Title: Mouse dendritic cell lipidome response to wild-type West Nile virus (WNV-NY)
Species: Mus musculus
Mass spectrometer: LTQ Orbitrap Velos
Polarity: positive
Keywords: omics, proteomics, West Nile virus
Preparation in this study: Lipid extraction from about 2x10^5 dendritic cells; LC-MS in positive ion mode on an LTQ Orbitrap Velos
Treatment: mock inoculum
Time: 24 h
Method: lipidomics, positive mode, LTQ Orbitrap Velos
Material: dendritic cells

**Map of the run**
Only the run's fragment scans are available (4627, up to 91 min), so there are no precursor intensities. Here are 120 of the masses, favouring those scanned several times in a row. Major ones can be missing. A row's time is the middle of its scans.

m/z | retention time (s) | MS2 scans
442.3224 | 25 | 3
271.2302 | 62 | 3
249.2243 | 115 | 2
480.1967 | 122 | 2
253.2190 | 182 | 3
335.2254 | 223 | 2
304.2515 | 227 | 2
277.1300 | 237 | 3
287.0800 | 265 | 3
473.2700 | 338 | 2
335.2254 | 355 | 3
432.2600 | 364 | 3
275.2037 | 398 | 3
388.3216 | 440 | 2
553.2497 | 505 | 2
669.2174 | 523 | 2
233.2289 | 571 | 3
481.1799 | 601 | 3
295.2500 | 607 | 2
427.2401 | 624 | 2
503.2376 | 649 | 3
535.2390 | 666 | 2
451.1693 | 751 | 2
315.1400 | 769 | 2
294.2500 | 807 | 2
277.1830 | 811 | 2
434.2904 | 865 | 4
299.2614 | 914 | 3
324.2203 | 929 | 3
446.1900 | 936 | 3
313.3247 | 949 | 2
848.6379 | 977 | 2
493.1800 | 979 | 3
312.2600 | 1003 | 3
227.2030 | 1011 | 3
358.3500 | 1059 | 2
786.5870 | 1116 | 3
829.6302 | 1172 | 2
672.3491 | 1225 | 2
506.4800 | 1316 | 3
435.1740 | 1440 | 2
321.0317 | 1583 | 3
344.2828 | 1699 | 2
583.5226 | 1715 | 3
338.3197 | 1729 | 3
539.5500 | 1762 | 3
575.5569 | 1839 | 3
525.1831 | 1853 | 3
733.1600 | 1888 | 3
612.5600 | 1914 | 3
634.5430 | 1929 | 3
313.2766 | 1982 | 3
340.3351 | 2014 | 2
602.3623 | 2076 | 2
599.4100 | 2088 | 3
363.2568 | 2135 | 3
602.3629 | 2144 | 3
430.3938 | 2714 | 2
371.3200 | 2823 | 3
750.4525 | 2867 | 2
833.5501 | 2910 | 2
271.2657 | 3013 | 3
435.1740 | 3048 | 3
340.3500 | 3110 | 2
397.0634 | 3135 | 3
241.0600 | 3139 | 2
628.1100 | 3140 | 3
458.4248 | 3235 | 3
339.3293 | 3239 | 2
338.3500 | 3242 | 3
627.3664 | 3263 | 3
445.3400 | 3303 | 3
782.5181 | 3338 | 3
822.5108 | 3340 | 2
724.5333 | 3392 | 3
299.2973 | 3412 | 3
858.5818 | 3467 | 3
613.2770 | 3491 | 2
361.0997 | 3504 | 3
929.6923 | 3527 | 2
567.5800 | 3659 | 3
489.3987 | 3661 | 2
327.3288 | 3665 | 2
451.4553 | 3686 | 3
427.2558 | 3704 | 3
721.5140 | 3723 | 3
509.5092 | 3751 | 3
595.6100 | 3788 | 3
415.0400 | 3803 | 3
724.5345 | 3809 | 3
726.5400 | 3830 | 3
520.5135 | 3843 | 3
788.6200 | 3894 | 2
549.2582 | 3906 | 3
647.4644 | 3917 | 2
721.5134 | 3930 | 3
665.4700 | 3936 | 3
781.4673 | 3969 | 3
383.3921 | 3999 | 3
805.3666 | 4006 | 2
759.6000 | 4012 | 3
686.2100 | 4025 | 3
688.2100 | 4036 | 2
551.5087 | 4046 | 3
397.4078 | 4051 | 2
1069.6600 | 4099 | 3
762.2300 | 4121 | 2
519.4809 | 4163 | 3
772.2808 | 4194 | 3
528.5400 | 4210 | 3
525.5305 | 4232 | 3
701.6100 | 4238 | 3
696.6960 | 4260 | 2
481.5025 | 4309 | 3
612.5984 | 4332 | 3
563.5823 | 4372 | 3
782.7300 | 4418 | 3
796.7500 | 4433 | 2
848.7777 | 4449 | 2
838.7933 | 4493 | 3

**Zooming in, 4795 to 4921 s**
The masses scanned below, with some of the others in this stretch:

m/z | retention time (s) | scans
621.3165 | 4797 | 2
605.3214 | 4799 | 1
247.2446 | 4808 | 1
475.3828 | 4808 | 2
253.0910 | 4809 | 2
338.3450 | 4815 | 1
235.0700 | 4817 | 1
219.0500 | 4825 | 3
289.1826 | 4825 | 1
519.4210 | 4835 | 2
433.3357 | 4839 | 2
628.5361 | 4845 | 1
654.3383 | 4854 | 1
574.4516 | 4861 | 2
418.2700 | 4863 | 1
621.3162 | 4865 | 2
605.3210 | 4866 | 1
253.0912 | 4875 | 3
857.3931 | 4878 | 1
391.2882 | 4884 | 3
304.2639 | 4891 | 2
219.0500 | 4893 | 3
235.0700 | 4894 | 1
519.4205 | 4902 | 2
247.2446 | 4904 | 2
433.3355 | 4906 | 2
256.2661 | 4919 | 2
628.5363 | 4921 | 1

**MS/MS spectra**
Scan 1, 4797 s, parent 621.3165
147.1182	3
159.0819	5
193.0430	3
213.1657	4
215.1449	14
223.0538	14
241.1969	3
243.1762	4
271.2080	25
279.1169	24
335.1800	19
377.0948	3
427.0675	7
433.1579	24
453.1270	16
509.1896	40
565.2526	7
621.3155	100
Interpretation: Likely formula C33H50O7P2 ([M+H]+, ion C33H51O7P2+). Likely class: Benzene and substituted derivatives.
Annotated peaks:
147.1182: C11H15+
159.0819: C11H11O+
213.1657: C16H21+
215.1449: C15H19O+
223.0538: C11H12O3P+
241.1969: C18H25+
243.1762: C17H23O+
271.2080: C19H27O+
279.1169: C15H20O3P+
335.1800: C19H28O3P+
377.0948: C15H23O7P2+
433.1579: C19H31O7P2+
453.1270: C21H27O7P2+
509.1896: C25H35O7P2+
565.2526: C29H43O7P2+
621.3155: C33H51O7P2+ (precursor)

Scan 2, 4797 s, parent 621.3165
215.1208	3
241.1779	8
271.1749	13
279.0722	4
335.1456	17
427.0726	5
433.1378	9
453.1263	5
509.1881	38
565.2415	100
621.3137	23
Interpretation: Composition C33H51O7P2+; not identified further. A better scan would help confirm this. Much of the strong signal is not assigned to this ion.

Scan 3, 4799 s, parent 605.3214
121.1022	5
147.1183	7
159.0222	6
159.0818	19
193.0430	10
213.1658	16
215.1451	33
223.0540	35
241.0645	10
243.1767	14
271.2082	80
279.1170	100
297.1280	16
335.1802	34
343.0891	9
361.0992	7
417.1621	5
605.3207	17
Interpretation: Bis (2,4-di-tert-butylphenyl) pentaerythritol diphosphite, C33H50O6P2, [M+H]+, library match (level 2). SMILES CC(C)(C)c1ccc(OP2OCC3(CO2)COP(Oc2ccc(C(C)(C)C)cc2C(C)(C)C)OC3)c(C(C)(C)C)c1.
Annotated peaks:
159.0818: C11H11O+
213.1658: C16H21+
215.1451: C15H19O+
223.0540: C11H12O3P+
243.1767: C17H23O+
271.2082: C19H27O+
279.1170: C15H20O3P+
335.1802: C19H28O3P+
605.3207: C33H51O6P2+ (precursor)

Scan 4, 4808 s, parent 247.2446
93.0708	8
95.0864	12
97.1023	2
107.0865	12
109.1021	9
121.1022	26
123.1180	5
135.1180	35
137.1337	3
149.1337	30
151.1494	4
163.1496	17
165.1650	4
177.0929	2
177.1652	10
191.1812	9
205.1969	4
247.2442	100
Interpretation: Composition C18H31+; not identified further.
Annotated peaks:
93.0708: C7H9+
95.0864: C7H11+
97.1023: C7H13+
107.0865: C8H11+
109.1021: C8H13+
121.1022: C9H13+
123.1180: C9H15+
135.1180: C10H15+
137.1337: C10H17+
149.1337: C11H17+
151.1494: C11H19+
163.1496: C12H19+
165.1650: C12H21+
177.1652: C13H21+
191.1812: C14H23+
205.1969: C15H25+
247.2442: C18H31+ (precursor)

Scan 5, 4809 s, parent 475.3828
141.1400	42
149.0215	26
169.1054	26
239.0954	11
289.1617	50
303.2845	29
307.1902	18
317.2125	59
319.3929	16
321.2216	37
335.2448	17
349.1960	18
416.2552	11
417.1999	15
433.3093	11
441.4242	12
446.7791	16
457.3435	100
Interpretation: Ion formula probably C30H51O4+. Much of the strong signal is not assigned to this ion.

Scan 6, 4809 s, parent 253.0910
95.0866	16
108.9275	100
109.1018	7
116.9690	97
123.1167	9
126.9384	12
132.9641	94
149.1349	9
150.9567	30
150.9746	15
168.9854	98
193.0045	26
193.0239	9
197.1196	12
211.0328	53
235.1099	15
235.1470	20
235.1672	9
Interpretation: By mass alone: 109.1018 C8H13+, 95.0866 C7H11+.

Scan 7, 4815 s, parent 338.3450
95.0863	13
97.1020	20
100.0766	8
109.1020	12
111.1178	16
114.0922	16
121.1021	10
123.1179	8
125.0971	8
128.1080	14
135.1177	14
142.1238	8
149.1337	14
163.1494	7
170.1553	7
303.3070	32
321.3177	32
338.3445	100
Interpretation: Likely formula C22H43NO ([M+H]+, ion C22H44NO+). Likely class: Fatty Acyls.
Annotated peaks:
95.0863: C7H11+
97.1020: C7H13+
100.0766: C5H10NO+
109.1020: C8H13+
111.1178: C8H15+
114.0922: C6H12NO+
121.1021: C9H13+
123.1179: C9H15+
125.0971: C8H13O+
128.1080: C7H14NO+
135.1177: C10H15+
142.1238: C8H16NO+
149.1337: C11H17+
163.1494: C12H19+
170.1553: C10H20NO+
303.3070: C22H39+
321.3177: C22H41O+
338.3445: C22H44NO+ (precursor)

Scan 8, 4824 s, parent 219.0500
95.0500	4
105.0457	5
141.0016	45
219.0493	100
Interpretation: [M+H]+ of C12H10O2S; probably Diphenylsulfone, O=S(=O)(c1ccccc1)c1ccccc1 or a near isomer. Likely class: Benzene and substituted derivatives.
Annotated peaks:
95.0500: C6H7O+
141.0016: C6H5O2S+
219.0493: C12H11O2S+ (precursor)
Chance of each structure for C12H10O2S [M+H]+:
Diphenylsulfone, O=S(=O)(c1ccccc1)c1ccccc1: 0.46
something else: 0.54

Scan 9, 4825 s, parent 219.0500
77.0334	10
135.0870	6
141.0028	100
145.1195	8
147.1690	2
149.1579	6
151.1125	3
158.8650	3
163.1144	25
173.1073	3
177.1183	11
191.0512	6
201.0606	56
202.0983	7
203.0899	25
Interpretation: Ion formula probably C12H11O2S+. A better scan would help confirm this. Much of the strong signal is not assigned to this ion.

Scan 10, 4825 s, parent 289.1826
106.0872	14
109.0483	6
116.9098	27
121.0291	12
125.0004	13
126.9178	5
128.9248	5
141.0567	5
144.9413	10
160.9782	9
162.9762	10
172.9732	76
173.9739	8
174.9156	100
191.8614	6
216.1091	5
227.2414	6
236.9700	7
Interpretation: Unassigned.

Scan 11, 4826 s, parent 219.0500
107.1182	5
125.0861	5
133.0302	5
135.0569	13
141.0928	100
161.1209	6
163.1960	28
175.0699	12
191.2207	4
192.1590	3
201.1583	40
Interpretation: Ion formula probably C12H11O2S+. A better scan would help confirm this. Much of the strong signal is not assigned to this ion.

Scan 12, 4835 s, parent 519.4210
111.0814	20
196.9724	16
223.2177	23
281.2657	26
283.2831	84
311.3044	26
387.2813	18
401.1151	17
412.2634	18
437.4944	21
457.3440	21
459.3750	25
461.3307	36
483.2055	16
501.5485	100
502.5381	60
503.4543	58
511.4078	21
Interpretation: By mass alone: 111.0814 C7H11O+.

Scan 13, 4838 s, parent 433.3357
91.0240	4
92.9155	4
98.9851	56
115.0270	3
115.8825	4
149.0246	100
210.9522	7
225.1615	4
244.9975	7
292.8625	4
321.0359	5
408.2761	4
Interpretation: Ion formula probably C27H45O4+.
Annotated peaks:
149.0246: C8H5O3+
Chance of each structure for C27H44O4 [M+H]+:
2-O-decyl 1-O-nonyl benzene-1,2-dicarboxylate, CCCCCCCCCCOC(=O)c1ccccc1C(=O)OCCCCCCCCC: 0.16
something else: 0.84

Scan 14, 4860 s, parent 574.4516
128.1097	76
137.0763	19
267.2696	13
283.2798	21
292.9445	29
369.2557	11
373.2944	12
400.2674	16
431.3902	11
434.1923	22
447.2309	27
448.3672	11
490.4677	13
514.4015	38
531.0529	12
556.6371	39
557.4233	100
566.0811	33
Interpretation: Ion formula probably C35H60NO5+.

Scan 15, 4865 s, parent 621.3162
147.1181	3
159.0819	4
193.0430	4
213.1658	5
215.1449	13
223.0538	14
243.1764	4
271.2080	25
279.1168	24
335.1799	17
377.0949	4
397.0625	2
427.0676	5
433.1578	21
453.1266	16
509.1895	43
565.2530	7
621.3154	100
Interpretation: Likely formula C33H50O7P2 ([M+H]+, ion C33H51O7P2+). Likely class: Benzene and substituted derivatives.
Annotated peaks:
147.1181: C11H15+
159.0819: C11H11O+
213.1658: C16H21+
215.1449: C15H19O+
223.0538: C11H12O3P+
243.1764: C17H23O+
271.2080: C19H27O+
279.1168: C15H20O3P+
335.1799: C19H28O3P+
377.0949: C15H23O7P2+
433.1578: C19H31O7P2+
453.1266: C21H27O7P2+
509.1895: C25H35O7P2+
565.2530: C29H43O7P2+
621.3154: C33H51O7P2+ (precursor)

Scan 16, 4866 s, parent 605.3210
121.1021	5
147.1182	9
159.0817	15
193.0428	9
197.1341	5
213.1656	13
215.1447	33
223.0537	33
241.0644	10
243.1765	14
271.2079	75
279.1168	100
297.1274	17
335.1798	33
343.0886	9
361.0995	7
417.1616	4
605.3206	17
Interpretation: Neutral formula C33H50O6P2 ([M+H]+); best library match Bis (2,4-di-tert-butylphenyl) pentaerythritol diphosphite, SMILES CC(C)(C)c1ccc(OP2OCC3(CO2)COP(Oc2ccc(C(C)(C)C)cc2C(C)(C)C)OC3)c(C(C)(C)C)c1.
Annotated peaks:
159.0817: C11H11O+
213.1656: C16H21+
215.1447: C15H19O+
223.0537: C11H12O3P+
243.1765: C17H23O+
271.2079: C19H27O+
279.1168: C15H20O3P+
335.1798: C19H28O3P+
605.3206: C33H51O6P2+ (precursor)

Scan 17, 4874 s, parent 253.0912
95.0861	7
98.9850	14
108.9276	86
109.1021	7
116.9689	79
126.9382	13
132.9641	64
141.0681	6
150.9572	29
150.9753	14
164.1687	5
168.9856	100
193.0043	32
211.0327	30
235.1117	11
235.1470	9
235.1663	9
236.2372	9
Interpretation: By mass alone: 109.1021 C8H13+, 95.0861 C7H11+.

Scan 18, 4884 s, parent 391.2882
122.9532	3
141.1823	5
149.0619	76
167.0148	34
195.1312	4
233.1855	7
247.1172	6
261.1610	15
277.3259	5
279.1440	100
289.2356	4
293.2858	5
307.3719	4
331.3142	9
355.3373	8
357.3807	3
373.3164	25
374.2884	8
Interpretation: Ion formula probably C24H39O4+. Much of the strong signal is not assigned to this ion.

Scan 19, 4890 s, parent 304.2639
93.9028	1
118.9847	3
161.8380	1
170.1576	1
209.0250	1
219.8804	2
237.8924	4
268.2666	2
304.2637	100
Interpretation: Composition C18H35NNaO+; not identified further. This ion alone may not settle the call.

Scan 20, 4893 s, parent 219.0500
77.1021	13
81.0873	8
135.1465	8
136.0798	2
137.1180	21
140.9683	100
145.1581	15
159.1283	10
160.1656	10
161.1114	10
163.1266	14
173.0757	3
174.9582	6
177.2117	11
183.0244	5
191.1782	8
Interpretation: Ion formula probably C12H11O2S+. A better scan would help confirm this. Much of the strong signal is not assigned to this ion.

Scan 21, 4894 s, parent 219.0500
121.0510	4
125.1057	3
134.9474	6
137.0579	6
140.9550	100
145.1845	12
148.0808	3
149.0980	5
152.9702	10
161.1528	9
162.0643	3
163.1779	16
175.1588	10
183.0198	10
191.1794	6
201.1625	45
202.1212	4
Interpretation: Ion formula probably C12H11O2S+. A better scan would help confirm this. Much of the strong signal is not assigned to this ion.

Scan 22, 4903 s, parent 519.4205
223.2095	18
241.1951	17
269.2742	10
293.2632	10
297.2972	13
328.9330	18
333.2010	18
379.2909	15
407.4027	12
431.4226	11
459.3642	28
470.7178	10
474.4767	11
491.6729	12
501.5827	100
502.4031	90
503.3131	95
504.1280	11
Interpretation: Unknown.

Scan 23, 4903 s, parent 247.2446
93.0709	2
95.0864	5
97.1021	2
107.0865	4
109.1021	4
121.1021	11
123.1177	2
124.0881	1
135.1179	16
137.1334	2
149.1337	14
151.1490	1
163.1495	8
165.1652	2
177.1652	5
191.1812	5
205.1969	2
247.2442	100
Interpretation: Composition C18H31+; not identified further.
Annotated peaks:
93.0709: C7H9+
95.0864: C7H11+
97.1021: C7H13+
107.0865: C8H11+
109.1021: C8H13+
121.1021: C9H13+
123.1177: C9H15+
135.1179: C10H15+
137.1334: C10H17+
149.1337: C11H17+
151.1490: C11H19+
163.1495: C12H19+
165.1652: C12H21+
177.1652: C13H21+
191.1812: C14H23+
205.1969: C15H25+
247.2442: C18H31+ (precursor)

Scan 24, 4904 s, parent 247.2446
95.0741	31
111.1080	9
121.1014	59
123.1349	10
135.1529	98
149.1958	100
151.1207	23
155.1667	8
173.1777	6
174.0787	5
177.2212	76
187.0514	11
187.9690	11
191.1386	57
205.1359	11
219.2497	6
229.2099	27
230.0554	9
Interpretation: Composition C18H31+; not identified further. A better scan would help confirm this. Much of the strong signal is not assigned to this ion.

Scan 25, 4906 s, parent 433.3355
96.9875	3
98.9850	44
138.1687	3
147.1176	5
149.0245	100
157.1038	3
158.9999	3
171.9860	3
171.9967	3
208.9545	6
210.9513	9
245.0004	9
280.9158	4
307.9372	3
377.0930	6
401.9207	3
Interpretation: Ion formula probably C27H45O4+.
Annotated peaks:
147.1176: C11H15+
149.0245: C8H5O3+
Chance of each structure for C27H44O4 [M+H]+:
2-O-decyl 1-O-nonyl benzene-1,2-dicarboxylate, CCCCCCCCCCOC(=O)c1ccccc1C(=O)OCCCCCCCCC: 0.16
something else: 0.84

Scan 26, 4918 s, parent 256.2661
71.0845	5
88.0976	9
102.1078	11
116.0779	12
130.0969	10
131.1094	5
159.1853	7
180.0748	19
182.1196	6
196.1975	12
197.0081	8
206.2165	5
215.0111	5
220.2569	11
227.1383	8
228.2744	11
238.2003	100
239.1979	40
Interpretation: Ion formula probably C16H34NO+. Much of the strong signal is not assigned to this ion.

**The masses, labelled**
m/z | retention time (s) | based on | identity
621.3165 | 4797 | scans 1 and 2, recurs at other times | probably C33H50O7P2 [M+H]+ (perhaps background, or a peak's tail)
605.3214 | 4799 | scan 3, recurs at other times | putatively Bis (2,4-di-tert-butylphenyl) pentaerythritol diphosphite, C33H50O6P2 [M+H]+, usually a lab contaminant (perhaps background, or a peak's tail)
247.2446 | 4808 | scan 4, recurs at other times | C18H31+ (perhaps background, or a peak's tail)
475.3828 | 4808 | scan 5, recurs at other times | tentatively C30H51O4+ (the spectrum may be mixed) (perhaps background, or a peak's tail)
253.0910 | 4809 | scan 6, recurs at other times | not assigned (perhaps background, or a peak's tail)
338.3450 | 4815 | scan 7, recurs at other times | probably C22H43NO [M+H]+ (perhaps background, or a peak's tail)
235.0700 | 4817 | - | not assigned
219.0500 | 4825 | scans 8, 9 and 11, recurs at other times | likely Diphenylsulfone or an isomer, C12H10O2S [M+H]+, usually a lab contaminant (perhaps background, or a peak's tail)
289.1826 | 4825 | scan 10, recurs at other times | not assigned (perhaps background, or a peak's tail)
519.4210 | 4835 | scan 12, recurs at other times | not assigned (perhaps background, or a peak's tail)
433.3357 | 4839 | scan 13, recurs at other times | tentatively C27H45O4+ (perhaps background, or a peak's tail)
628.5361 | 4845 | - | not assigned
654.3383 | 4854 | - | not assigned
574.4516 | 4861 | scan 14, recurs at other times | tentatively C35H60NO5+ (perhaps background, or a peak's tail)
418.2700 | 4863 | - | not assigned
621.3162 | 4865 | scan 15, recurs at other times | probably C33H50O7P2 [M+H]+ (perhaps background, or a peak's tail)
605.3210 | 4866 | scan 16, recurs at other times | putatively Bis (2,4-di-tert-butylphenyl) pentaerythritol diphosphite, C33H50O6P2 [M+H]+, usually a lab contaminant (perhaps background, or a peak's tail)
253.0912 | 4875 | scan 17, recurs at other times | not assigned (perhaps background, or a peak's tail)
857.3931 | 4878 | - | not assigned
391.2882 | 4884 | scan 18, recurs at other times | tentatively C24H39O4+ (the spectrum may be mixed) (perhaps background, or a peak's tail)
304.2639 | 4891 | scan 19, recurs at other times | probably C18H35NNaO+ (perhaps background, or a peak's tail)
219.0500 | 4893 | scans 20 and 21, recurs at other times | tentatively C12H11O2S+ (the spectrum may be mixed) (perhaps background, or a peak's tail)
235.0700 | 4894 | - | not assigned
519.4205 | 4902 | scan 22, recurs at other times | not assigned (perhaps background, or a peak's tail)
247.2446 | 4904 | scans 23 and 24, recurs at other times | C18H31+ (perhaps background, or a peak's tail)
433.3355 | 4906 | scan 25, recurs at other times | tentatively C27H45O4+ (perhaps background, or a peak's tail)
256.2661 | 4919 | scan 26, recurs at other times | tentatively C16H34NO+ (the spectrum may be mixed) (perhaps background, or a peak's tail)
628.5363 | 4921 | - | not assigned